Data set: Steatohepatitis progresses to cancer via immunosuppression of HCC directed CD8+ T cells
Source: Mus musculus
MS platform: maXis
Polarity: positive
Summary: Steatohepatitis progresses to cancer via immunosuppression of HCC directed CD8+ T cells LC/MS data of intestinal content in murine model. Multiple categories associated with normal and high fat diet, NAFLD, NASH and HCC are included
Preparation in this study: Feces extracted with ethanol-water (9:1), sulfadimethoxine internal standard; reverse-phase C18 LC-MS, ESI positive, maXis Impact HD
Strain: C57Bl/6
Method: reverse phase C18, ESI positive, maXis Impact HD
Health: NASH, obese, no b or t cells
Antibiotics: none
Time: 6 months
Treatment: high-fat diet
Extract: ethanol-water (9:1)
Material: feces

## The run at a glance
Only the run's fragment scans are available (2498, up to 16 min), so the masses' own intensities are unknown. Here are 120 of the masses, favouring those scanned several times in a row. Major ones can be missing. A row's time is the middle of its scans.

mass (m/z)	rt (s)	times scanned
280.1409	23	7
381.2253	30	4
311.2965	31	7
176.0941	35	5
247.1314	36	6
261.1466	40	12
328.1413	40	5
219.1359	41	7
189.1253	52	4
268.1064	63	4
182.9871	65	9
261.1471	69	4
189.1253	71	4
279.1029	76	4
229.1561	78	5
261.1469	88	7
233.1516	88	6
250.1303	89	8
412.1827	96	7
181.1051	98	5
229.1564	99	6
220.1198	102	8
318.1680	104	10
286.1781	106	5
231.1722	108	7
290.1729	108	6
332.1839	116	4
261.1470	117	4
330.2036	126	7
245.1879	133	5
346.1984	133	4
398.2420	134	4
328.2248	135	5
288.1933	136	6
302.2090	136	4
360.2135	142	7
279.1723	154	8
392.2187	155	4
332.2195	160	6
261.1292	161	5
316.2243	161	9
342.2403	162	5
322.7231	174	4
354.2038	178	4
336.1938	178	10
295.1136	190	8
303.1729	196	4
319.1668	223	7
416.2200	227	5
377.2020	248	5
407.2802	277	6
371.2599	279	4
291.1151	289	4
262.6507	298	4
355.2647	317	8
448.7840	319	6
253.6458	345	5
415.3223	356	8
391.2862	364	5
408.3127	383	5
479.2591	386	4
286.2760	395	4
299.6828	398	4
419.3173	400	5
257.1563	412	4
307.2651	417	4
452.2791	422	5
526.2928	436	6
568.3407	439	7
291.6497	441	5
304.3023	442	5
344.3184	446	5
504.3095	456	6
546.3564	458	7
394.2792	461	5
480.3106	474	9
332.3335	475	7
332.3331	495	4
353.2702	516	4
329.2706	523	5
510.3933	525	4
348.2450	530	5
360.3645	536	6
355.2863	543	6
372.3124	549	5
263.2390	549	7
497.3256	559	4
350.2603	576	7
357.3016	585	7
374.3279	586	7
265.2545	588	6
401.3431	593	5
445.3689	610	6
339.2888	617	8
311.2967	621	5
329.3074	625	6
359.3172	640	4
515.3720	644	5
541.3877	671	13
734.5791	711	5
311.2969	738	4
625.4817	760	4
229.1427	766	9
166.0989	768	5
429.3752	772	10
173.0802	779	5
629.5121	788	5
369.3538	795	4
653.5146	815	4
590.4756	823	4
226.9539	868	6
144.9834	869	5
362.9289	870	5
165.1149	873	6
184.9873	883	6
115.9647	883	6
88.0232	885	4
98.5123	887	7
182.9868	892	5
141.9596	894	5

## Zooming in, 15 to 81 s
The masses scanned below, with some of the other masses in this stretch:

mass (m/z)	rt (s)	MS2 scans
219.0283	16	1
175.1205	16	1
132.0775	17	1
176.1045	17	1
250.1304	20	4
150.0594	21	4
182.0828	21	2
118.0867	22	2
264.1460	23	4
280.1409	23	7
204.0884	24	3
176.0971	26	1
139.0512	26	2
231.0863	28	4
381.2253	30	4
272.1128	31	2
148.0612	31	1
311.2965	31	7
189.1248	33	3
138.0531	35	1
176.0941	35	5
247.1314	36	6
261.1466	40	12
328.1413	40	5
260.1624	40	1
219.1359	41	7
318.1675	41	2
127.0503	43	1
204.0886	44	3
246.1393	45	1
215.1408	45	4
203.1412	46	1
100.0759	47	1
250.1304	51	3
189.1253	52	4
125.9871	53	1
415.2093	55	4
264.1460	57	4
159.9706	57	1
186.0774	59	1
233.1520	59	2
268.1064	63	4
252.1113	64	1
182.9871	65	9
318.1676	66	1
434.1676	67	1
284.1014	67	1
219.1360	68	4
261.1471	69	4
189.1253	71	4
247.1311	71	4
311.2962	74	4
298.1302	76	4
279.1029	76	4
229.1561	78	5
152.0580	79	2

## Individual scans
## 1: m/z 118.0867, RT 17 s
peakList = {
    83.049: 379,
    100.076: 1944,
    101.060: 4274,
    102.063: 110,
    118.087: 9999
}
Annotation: The ion is C5H12NO2+.
Annotated peaks:
m/z 118.087 C5H12NO2+ precursor
m/z 101.060 C5H9O2+
m/z 100.076 C5H10NO+
m/z 83.049 C5H7O+

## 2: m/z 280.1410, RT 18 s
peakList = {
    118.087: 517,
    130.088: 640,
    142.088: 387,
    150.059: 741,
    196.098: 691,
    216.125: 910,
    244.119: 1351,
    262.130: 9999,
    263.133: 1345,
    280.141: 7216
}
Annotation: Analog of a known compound (CC(CO)NC(C=O)C(O)C(O)C(O)CO); mass difference +42.0106, +C2H2O. 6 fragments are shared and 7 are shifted. Likely C11H21NO7, observed as [M+H]+. The scaffold is a hypothesis.
Annotated peaks:
m/z 280.141 C11H22NO7+ precursor
m/z 262.130 C11H20NO6+
m/z 244.119 C11H18NO5+
m/z 216.125 C10H18NO4+
m/z 196.098 C10H14NO3+
m/z 142.088 C7H12NO2+
m/z 130.088 C6H12NO2+
m/z 118.087 C5H12NO2+

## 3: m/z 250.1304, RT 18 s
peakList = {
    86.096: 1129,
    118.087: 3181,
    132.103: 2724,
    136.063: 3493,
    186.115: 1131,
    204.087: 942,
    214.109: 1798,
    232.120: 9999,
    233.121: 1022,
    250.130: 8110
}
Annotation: Ion C10H20NO6+, likely [M+H]+ of C10H19NO6; structure open.
Annotated peaks:
m/z 250.130 C10H20NO6+ precursor
m/z 232.120 C10H18NO5+
m/z 214.109 C10H16NO4+
m/z 204.087 C8H14NO5+
m/z 186.115 C9H16NO3+
m/z 132.103 C6H14NO2+
m/z 118.087 C5H12NO2+
m/z 86.096 C5H12N+
Ranked candidates for C10H19NO6 [M+H]+:
O=C(O)CCCCNCC(=O)C(O)C(O)CO (in silico), p=0.13
O=C(O)CCCCNCC1(O)OCC(O)C1O, p=0.05
none of these, p=0.82

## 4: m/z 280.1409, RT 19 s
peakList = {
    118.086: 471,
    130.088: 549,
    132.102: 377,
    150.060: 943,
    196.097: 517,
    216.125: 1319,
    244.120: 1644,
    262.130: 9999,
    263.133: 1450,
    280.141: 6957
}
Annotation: Ion C11H22NO7+, likely [M+H]+ of C11H21NO7; structure open. Class: Carboxylic acids and derivatives.
Annotated peaks:
m/z 280.141 C11H22NO7+ precursor
m/z 262.130 C11H20NO6+
m/z 244.120 C11H18NO5+
m/z 216.125 C10H18NO4+
m/z 196.097 C10H14NO3+
m/z 130.088 C6H12NO2+
m/z 118.086 C5H12NO2+
Ranked candidates for C11H21NO7 [M+H]+:
N-(1-Deoxy-1-fructosyl)valine, CC(C)C(NCC1(O)OC(CO)C(O)C1O)C(=O)O, p=0.23
CC(C)C(NCC(=O)C(O)C(O)C(O)CO)C(=O)O, p=0.12
N-(1-deoxy-fructopyranos-1-yl)-valine betaine, CC(C)C(NCC1(O)OCC(O)C(O)C1O)C(=O)O, p=0.09
CC(C)C(NC(C=O)C(O)C(O)C(O)CO)C(=O)O, p=0.07
none of these, p=0.49

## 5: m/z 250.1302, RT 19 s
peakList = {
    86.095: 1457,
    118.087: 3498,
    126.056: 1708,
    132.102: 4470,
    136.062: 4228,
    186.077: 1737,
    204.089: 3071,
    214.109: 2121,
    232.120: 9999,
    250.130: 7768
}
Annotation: Ion C10H20NO6+, likely [M+H]+ of C10H19NO6; structure open.
Annotated peaks:
m/z 250.130 C10H20NO6+ precursor
m/z 232.120 C10H18NO5+
m/z 214.109 C10H16NO4+
m/z 204.089 C8H14NO5+
m/z 186.077 C8H12NO4+
m/z 136.062 C4H10NO4+
m/z 132.102 C6H14NO2+
m/z 126.056 C6H8NO2+
m/z 118.087 C5H12NO2+
Ranked candidates for C10H19NO6 [M+H]+:
O=C(O)CCCCNCC(=O)C(O)C(O)CO (in silico), p=0.13
O=C(O)CCCCNCC1(O)OCC(O)C1O, p=0.05
none of these, p=0.82

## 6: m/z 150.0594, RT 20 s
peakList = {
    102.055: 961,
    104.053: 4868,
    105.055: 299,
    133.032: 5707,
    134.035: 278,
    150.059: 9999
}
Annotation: [M+H]+ of C5H11NO2S: Methionine, CSCCC(N)C(=O)O. Class: Carboxylic acids and derivatives.
Annotated peaks:
m/z 150.059 C5H12NO2S+ precursor
m/z 133.032 C5H9O2S+
m/z 104.053 C4H10NS+
m/z 102.055 C4H8NO2+
Ranked candidates for C5H11NO2S [M+H]+:
Methionine, CSCCC(N)C(=O)O, p=0.91
none of these, p=0.09

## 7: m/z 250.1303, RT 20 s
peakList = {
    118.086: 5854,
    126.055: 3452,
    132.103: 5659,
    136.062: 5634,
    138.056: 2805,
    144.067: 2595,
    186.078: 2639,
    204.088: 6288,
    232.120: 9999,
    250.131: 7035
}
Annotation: Ion C10H20NO6+, likely [M+H]+ of C10H19NO6; structure open.
Annotated peaks:
m/z 250.131 C10H20NO6+ precursor
m/z 232.120 C10H18NO5+
m/z 204.088 C8H14NO5+
m/z 186.078 C8H12NO4+
m/z 144.067 C6H10NO3+
m/z 138.056 C7H8NO2+
m/z 136.062 C4H10NO4+
m/z 132.103 C6H14NO2+
m/z 126.055 C6H8NO2+
m/z 118.086 C5H12NO2+

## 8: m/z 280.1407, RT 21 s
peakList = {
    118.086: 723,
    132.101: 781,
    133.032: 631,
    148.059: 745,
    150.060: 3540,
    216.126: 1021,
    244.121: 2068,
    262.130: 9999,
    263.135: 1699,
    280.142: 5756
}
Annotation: Ion C11H22NO7+, likely [M+H]+ of C11H21NO7; structure open. Class: Carboxylic acids and derivatives.
Annotated peaks:
m/z 280.142 C11H22NO7+ precursor
m/z 262.130 C11H20NO6+
m/z 244.121 C11H18NO5+
m/z 216.126 C10H18NO4+
m/z 132.101 C6H14NO2+
m/z 118.086 C5H12NO2+
Ranked candidates for C11H21NO7 [M+H]+:
N-(1-Deoxy-1-fructosyl)valine, CC(C)C(NCC1(O)OC(CO)C(O)C1O)C(=O)O, p=0.23
CC(C)C(NCC(=O)C(O)C(O)C(O)CO)C(=O)O, p=0.12
N-(1-deoxy-fructopyranos-1-yl)-valine betaine, CC(C)C(NCC1(O)OCC(O)C(O)C1O)C(=O)O, p=0.09
CC(C)C(NC(C=O)C(O)C(O)C(O)CO)C(=O)O, p=0.07
none of these, p=0.49

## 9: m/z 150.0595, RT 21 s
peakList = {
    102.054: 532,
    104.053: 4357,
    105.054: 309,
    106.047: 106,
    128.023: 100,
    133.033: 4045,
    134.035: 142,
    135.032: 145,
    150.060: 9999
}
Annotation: [M+H]+ of C5H11NO2S: Methionine, CSCCC(N)C(=O)O. Class: Carboxylic acids and derivatives.
Annotated peaks:
m/z 150.060 C5H12NO2S+ precursor
m/z 133.033 C5H9O2S+
m/z 104.053 C4H10NS+
m/z 102.054 C4H8NO2+
Ranked candidates for C5H11NO2S [M+H]+:
Methionine, CSCCC(N)C(=O)O, p=0.91
none of these, p=0.09

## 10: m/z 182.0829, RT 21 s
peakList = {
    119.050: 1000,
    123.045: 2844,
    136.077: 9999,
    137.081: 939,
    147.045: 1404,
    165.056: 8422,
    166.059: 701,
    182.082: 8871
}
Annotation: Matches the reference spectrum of Tyrosine. Formula C9H11NO3, ion [M+H]+, structure NC(Cc1ccc(O)cc1)C(=O)O. Class: Organic acids and derivatives / Carboxylic acids and derivatives.
Annotated peaks:
m/z 182.082 C9H12NO3+ precursor
m/z 165.056 C9H9O3+
m/z 147.045 C9H7O2+
m/z 136.077 C8H10NO+
m/z 123.045 C7H7O2+
m/z 119.050 C8H7O+

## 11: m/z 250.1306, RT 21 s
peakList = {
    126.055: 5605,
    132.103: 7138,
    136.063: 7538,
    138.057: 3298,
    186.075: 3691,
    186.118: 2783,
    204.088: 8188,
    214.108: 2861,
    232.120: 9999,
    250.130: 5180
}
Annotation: Ion C10H20NO6+, likely [M+H]+ of C10H19NO6; structure open.
Annotated peaks:
m/z 250.130 C10H20NO6+ precursor
m/z 232.120 C10H18NO5+
m/z 214.108 C10H16NO4+
m/z 204.088 C8H14NO5+
m/z 186.075 C8H12NO4+
m/z 138.057 C7H8NO2+
m/z 132.103 C6H14NO2+
m/z 126.055 C6H8NO2+
Ranked candidates for C10H19NO6 [M+H]+:
CC(C)C(NCC(=O)C(O)C(O)CO)C(=O)O, p=0.23
O=C(O)C1CCCN1CC(O)C(O)C(O)CO, p=0.09
Conagenin, CC(O)C(C)C(O)C(=O)NC(C)(CO)C(=O)O, p=0.04
none of these, p=0.64

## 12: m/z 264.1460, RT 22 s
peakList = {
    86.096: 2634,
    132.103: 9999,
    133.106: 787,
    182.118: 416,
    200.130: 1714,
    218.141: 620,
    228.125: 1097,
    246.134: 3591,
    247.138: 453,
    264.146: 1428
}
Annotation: Ion C11H22NO6+, likely [M+H]+ of C11H21NO6; structure open. Class: Carboxylic acids and derivatives.
Annotated peaks:
m/z 264.146 C11H22NO6+ precursor
m/z 246.134 C11H20NO5+
m/z 228.125 C11H18NO4+
m/z 218.141 C10H20NO4+
m/z 200.130 C10H18NO3+
m/z 182.118 C10H16NO2+
m/z 132.103 C6H14NO2+
m/z 86.096 C5H12N+
Ranked candidates for C11H21NO6 [M+H]+:
CC(C)CC(NCC(=O)C(O)C(O)CO)C(=O)O, p=0.08
CC(C)CC(NC1OC(CO)C(O)C1O)C(=O)O (in silico), p=0.03
CC(C)CC(NC(=O)CC(O)C(O)CO)C(=O)O (in silico), p=0.03
none of these, p=0.86

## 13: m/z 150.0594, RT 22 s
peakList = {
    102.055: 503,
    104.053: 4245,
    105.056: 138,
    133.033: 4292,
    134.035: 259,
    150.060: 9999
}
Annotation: [M+H]+ of C5H11NO2S: Methionine, CSCCC(N)C(=O)O. Class: Carboxylic acids and derivatives.
Annotated peaks:
m/z 150.060 C5H12NO2S+ precursor
m/z 133.033 C5H9O2S+
m/z 104.053 C4H10NS+
m/z 102.055 C4H8NO2+
Ranked candidates for C5H11NO2S [M+H]+:
Methionine, CSCCC(N)C(=O)O, p=0.91
none of these, p=0.09

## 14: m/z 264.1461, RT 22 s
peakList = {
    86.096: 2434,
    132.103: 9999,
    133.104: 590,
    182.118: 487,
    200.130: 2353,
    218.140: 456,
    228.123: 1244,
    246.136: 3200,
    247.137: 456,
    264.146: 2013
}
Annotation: Ion C11H22NO6+, likely [M+H]+ of C11H21NO6; structure open. Class: Carboxylic acids and derivatives.
Annotated peaks:
m/z 264.146 C11H22NO6+ precursor
m/z 246.136 C11H20NO5+
m/z 228.123 C11H18NO4+
m/z 218.140 C10H20NO4+
m/z 200.130 C10H18NO3+
m/z 182.118 C10H16NO2+
m/z 132.103 C6H14NO2+
m/z 86.096 C5H12N+
Ranked candidates for C11H21NO6 [M+H]+:
CC(C)CC(NCC(=O)C(O)C(O)CO)C(=O)O, p=0.08
CC(C)CC(NC1OC(CO)C(O)C1O)C(=O)O (in silico), p=0.03
CC(C)CC(NC(=O)CC(O)C(O)CO)C(=O)O (in silico), p=0.03
none of these, p=0.86

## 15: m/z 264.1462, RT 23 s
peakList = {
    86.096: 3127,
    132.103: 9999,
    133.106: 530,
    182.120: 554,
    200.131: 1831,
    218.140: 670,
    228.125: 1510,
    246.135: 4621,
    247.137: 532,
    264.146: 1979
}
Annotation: Ion C11H22NO6+, likely [M+H]+ of C11H21NO6; structure open. Class: Carboxylic acids and derivatives.
Annotated peaks:
m/z 264.146 C11H22NO6+ precursor
m/z 246.135 C11H20NO5+
m/z 228.125 C11H18NO4+
m/z 218.140 C10H20NO4+
m/z 200.131 C10H18NO3+
m/z 182.120 C10H16NO2+
m/z 132.103 C6H14NO2+
m/z 86.096 C5H12N+
Ranked candidates for C11H21NO6 [M+H]+:
CC(C)CC(NCC(=O)C(O)C(O)CO)C(=O)O, p=0.08
CC(C)CC(NC1OC(CO)C(O)C1O)C(=O)O (in silico), p=0.03
CC(C)CC(NC(=O)CC(O)C(O)CO)C(=O)O (in silico), p=0.03
none of these, p=0.86

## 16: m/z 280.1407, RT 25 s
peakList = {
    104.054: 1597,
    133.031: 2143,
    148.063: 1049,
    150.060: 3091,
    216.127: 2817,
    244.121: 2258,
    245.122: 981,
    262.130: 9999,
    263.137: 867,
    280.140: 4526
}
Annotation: Ion C11H22NO7+, likely [M+H]+ of C11H21NO7; structure open. Class: Carboxylic acids and derivatives.
Annotated peaks:
m/z 280.140 C11H22NO7+ precursor
m/z 262.130 C11H20NO6+
m/z 244.121 C11H18NO5+
Ranked candidates for C11H21NO7 [M+H]+:
N-(1-Deoxy-1-fructosyl)valine, CC(C)C(NCC1(O)OC(CO)C(O)C1O)C(=O)O, p=0.22
CC(C)C(NCC(=O)C(O)C(O)C(O)CO)C(=O)O, p=0.12
N-(1-deoxy-fructopyranos-1-yl)-valine betaine, CC(C)C(NCC1(O)OCC(O)C(O)C1O)C(=O)O, p=0.09
CC(C)C(NC(C=O)C(O)C(O)C(O)CO)C(=O)O, p=0.07
none of these, p=0.50

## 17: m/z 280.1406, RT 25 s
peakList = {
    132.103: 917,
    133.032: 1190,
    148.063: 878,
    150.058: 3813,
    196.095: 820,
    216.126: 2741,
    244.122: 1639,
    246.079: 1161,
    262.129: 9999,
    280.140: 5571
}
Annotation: Ion C11H22NO7+, likely [M+H]+ of C11H21NO7; structure open. Class: Carboxylic acids and derivatives.
Annotated peaks:
m/z 280.140 C11H22NO7+ precursor
m/z 262.129 C11H20NO6+
m/z 216.126 C10H18NO4+
m/z 132.103 C6H14NO2+
Ranked candidates for C11H21NO7 [M+H]+:
N-(1-Deoxy-1-fructosyl)valine, CC(C)C(NCC1(O)OC(CO)C(O)C1O)C(=O)O, p=0.22
CC(C)C(NCC(=O)C(O)C(O)C(O)CO)C(=O)O, p=0.12
N-(1-deoxy-fructopyranos-1-yl)-valine betaine, CC(C)C(NCC1(O)OCC(O)C(O)C1O)C(=O)O, p=0.09
CC(C)C(NC(C=O)C(O)C(O)C(O)CO)C(=O)O, p=0.07
none of these, p=0.50

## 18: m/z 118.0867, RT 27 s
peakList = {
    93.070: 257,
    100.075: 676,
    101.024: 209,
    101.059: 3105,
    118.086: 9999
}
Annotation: The ion is C5H12NO2+.
Annotated peaks:
m/z 118.086 C5H12NO2+ precursor
m/z 101.059 C5H9O2+
m/z 100.075 C5H10NO+

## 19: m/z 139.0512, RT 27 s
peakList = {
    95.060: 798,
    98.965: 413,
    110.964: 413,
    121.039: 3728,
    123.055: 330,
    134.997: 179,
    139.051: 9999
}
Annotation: Ion C6H7N2O2+, likely [M+H]+ of C6H6N2O2; structure open.
Annotated peaks:
m/z 139.051 C6H7N2O2+ precursor
m/z 121.039 C6H5N2O+
m/z 95.060 C5H7N2+
Ranked candidates for C6H6N2O2 [M+H]+:
Urocanic acid, O=C(O)C=Cc1cnc[nH]1, p=0.47
2-aminonicotinic acid, Nc1ncccc1C(=O)O, p=0.04
1H-diazepine-4-carboxylic acid, O=C(O)C1=CC=CNN=C1, p=0.03
none of these, p=0.46

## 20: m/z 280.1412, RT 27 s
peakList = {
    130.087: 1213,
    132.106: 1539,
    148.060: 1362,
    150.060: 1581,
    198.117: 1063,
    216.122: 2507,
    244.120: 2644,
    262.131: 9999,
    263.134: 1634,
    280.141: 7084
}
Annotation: Ion C11H22NO7+, likely [M+H]+ of C11H21NO7; structure open. Class: Carboxylic acids and derivatives.
Annotated peaks:
m/z 280.141 C11H22NO7+ precursor
m/z 262.131 C11H20NO6+
m/z 244.120 C11H18NO5+
m/z 216.122 C10H18NO4+
m/z 148.060 C5H10NO4+
m/z 130.087 C6H12NO2+
Ranked candidates for C11H21NO7 [M+H]+:
N-(1-Deoxy-1-fructosyl)valine, CC(C)C(NCC1(O)OC(CO)C(O)C1O)C(=O)O, p=0.22
CC(C)C(NCC(=O)C(O)C(O)C(O)CO)C(=O)O, p=0.12
N-(1-deoxy-fructopyranos-1-yl)-valine betaine, CC(C)C(NCC1(O)OCC(O)C(O)C1O)C(=O)O, p=0.09
CC(C)C(NC(C=O)C(O)C(O)C(O)CO)C(=O)O, p=0.07
none of these, p=0.50

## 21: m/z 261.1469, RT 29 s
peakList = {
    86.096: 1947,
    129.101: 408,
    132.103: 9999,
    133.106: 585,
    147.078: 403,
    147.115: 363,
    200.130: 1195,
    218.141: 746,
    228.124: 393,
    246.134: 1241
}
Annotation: Ion C11H21N2O5+, likely [M+H]+ of C11H20N2O5; structure open. Class: Carboxylic acids and derivatives.
Annotated peaks:
m/z 218.141 C10H20NO4+
m/z 200.130 C10H18NO3+
m/z 147.078 C5H11N2O3+
m/z 132.103 C6H14NO2+
m/z 129.101 C6H13N2O+
m/z 86.096 C5H12N+
Ranked candidates for C11H20N2O5 [M+H]+:
gamma-Glutamylleucine, CC(C)CC(NC(=O)CCC(N)C(=O)O)C(=O)O, p=0.22
gamma-Glu-Ile, CCC(C)C(NC(=O)CCC(N)C(=O)O)C(=O)O, p=0.09
2-[[(4S)-4-amino-4-carboxybutanoyl]amino]hexanoic acid, CCCCC(NC(=O)CCC(N)C(=O)O)C(=O)O, p=0.05
Glu-Leu, CC(C)CC(NC(=O)C(N)CCC(=O)O)C(=O)O, p=0.04
none of these, p=0.60

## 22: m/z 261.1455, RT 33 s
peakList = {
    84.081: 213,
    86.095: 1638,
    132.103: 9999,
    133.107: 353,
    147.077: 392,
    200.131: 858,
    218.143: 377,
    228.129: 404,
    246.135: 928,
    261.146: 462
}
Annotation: Ion C11H21N2O5+, likely [M+H]+ of C11H20N2O5; structure open. Class: Carboxylic acids and derivatives.
Annotated peaks:
m/z 261.146 C11H21N2O5+ precursor
m/z 200.131 C10H18NO3+
m/z 132.103 C6H14NO2+
m/z 86.095 C5H12N+
Ranked candidates for C11H20N2O5 [M+H]+:
gamma-Glutamylleucine, CC(C)CC(NC(=O)CCC(N)C(=O)O)C(=O)O, p=0.22
gamma-Glu-Ile, CCC(C)C(NC(=O)CCC(N)C(=O)O)C(=O)O, p=0.09
2-[[(4S)-4-amino-4-carboxybutanoyl]amino]hexanoic acid, CCCCC(NC(=O)CCC(N)C(=O)O)C(=O)O, p=0.05
Glu-Leu, CC(C)CC(NC(=O)C(N)CCC(=O)O)C(=O)O, p=0.04
none of these, p=0.60

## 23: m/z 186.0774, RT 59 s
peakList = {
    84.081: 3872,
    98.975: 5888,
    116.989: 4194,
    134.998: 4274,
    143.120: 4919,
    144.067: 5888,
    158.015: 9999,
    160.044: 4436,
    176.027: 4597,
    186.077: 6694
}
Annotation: Tentative composition C8H12NO4+. A better scan would help confirm this. Much of the strong signal is not assigned to this ion.

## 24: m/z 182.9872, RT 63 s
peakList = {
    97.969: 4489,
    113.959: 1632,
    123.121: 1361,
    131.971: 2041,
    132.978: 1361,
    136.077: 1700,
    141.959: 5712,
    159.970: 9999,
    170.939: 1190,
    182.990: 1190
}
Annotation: Likely inorganic or metal-containing ion. A better scan would help confirm this.

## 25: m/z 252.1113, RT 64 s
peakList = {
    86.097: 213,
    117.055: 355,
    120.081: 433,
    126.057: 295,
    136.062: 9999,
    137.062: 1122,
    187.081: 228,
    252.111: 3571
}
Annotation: [M+H]+ of C10H13N5O3; best candidate, uncertain: Deoxyadenosine, Nc1ncnc2c1ncn2C1CC(O)C(CO)O1.
Annotated peaks:
m/z 252.111 C10H14N5O3+ precursor
m/z 136.062 C5H6N5+
m/z 120.081 C8H10N+
Ranked candidates for C10H13N5O3 [M+H]+:
Deoxyadenosine, Nc1ncnc2c1ncn2C1CC(O)C(CO)O1, p=0.53
5'-deoxyadenosine, CC1OC(n2cnc3c(N)ncnc32)C(O)C1O, p=0.05
none of these, p=0.42

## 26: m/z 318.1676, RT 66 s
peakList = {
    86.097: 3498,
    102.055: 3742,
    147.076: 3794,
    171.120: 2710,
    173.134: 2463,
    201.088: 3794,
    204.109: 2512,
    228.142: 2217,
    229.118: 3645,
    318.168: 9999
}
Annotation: Tentative composition C13H24N3O6+. A better scan would help confirm this.

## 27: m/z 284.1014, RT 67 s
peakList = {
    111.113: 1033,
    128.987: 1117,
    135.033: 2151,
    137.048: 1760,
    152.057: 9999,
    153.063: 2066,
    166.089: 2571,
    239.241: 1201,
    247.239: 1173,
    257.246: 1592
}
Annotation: The ion is C10H14N5O5+. A better scan would help confirm this.
Annotated peaks:
m/z 152.057 C5H6N5O+

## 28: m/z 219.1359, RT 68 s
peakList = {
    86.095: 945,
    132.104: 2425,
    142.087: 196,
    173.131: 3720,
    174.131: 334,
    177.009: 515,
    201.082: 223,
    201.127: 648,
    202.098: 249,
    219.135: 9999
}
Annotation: Ion C9H19N2O4+, likely [M+H]+ of C9H18N2O4; structure open. Class: Carboxylic acids and derivatives. A better scan would help confirm this.
Annotated peaks:
m/z 219.135 C9H19N2O4+ precursor
m/z 173.131 C8H17N2O2+
m/z 142.087 C7H12NO2+
m/z 132.104 C6H14NO2+
Ranked candidates for C9H18N2O4 [M+H]+:
Serylleucine, CC(C)CC(NC(=O)C(N)CO)C(=O)O, p=0.28
Ser-Ile, CCC(C)C(NC(=O)C(N)CO)C(=O)O, p=0.07
none of these, p=0.65

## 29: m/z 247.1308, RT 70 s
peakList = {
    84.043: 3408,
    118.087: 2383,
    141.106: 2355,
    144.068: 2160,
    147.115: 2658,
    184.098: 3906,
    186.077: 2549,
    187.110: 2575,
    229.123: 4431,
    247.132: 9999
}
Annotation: The ion is C10H19N2O5+. A better scan would help confirm this.

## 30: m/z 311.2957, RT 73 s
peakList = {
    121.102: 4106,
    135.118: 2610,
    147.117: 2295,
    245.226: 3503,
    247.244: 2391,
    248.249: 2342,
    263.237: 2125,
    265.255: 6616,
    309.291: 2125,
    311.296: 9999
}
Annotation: The ion is C20H39O2+.
Annotated peaks:
m/z 311.296 C20H39O2+ precursor
m/z 265.255 C18H33O+
m/z 263.237 C18H31O+
m/z 247.244 C18H31+
m/z 245.226 C18H29+
m/z 147.117 C11H15+
m/z 135.118 C10H15+
m/z 121.102 C9H13+

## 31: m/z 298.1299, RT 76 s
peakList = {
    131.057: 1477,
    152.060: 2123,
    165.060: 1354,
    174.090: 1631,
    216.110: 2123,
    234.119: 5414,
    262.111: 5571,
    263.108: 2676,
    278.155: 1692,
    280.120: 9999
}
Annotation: Tentative composition C14H20NO6+. A better scan would help confirm this.

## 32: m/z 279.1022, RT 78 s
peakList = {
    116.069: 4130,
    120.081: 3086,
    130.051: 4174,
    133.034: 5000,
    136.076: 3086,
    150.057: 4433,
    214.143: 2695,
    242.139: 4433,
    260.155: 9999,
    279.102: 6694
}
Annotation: Tentative composition C10H19N2O5S+. A better scan would help confirm this.

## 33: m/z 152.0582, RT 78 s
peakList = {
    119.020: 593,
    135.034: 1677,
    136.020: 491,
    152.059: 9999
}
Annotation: Tentative composition C5H6N5O+. A better scan would help confirm this.

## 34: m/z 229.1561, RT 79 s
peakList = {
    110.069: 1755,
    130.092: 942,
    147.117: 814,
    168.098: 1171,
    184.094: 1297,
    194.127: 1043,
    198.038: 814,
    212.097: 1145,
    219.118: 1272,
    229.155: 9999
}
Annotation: Tentative composition C11H21N2O3+. A better scan would help confirm this.

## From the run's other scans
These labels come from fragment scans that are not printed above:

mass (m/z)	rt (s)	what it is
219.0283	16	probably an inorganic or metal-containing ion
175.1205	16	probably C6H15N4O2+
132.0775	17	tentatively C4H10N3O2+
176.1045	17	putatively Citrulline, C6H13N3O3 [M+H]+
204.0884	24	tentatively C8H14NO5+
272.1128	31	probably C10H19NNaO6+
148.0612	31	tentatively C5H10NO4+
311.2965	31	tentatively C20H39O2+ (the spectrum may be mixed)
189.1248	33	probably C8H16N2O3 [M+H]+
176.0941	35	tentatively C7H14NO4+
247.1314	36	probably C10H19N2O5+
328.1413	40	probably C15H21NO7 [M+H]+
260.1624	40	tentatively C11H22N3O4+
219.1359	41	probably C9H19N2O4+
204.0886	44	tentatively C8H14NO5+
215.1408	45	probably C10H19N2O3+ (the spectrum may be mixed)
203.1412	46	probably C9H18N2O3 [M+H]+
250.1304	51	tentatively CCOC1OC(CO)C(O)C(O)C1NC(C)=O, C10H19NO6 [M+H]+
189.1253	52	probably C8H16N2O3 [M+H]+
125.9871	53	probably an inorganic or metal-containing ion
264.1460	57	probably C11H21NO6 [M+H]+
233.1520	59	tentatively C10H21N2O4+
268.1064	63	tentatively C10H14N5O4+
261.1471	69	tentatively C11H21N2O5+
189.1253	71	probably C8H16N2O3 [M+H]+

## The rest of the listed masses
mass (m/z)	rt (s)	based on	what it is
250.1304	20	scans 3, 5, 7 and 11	probably C10H19NO6 [M+H]+
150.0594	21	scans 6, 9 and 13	Methionine, C5H11NO2S [M+H]+
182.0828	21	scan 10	putatively Tyrosine, C9H11NO3 [M+H]+
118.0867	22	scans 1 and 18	C5H12NO2+
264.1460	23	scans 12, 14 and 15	probably C11H21NO6 [M+H]+
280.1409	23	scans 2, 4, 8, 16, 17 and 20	probably C11H21NO7 [M+H]+
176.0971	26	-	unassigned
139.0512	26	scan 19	probably C6H6N2O2 [M+H]+
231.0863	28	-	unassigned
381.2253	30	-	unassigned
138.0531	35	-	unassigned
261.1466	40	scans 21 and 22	probably C11H20N2O5 [M+H]+
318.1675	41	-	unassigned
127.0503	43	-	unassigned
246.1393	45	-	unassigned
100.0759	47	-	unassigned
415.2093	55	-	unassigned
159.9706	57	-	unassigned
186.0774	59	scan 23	tentatively C8H12NO4+ (the spectrum may be mixed)
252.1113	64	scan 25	tentatively Deoxyadenosine, C10H13N5O3 [M+H]+
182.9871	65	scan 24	probably an inorganic or metal-containing ion
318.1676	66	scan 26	tentatively C13H24N3O6+
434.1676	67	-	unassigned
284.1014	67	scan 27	probably C10H14N5O5+
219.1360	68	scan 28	probably C9H18N2O4 [M+H]+
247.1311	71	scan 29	probably C10H19N2O5+
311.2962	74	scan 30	C20H39O2+
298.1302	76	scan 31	tentatively C14H20NO6+
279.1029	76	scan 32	tentatively C10H19N2O5S+
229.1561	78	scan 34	tentatively C11H21N2O3+
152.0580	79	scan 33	tentatively C5H6N5O+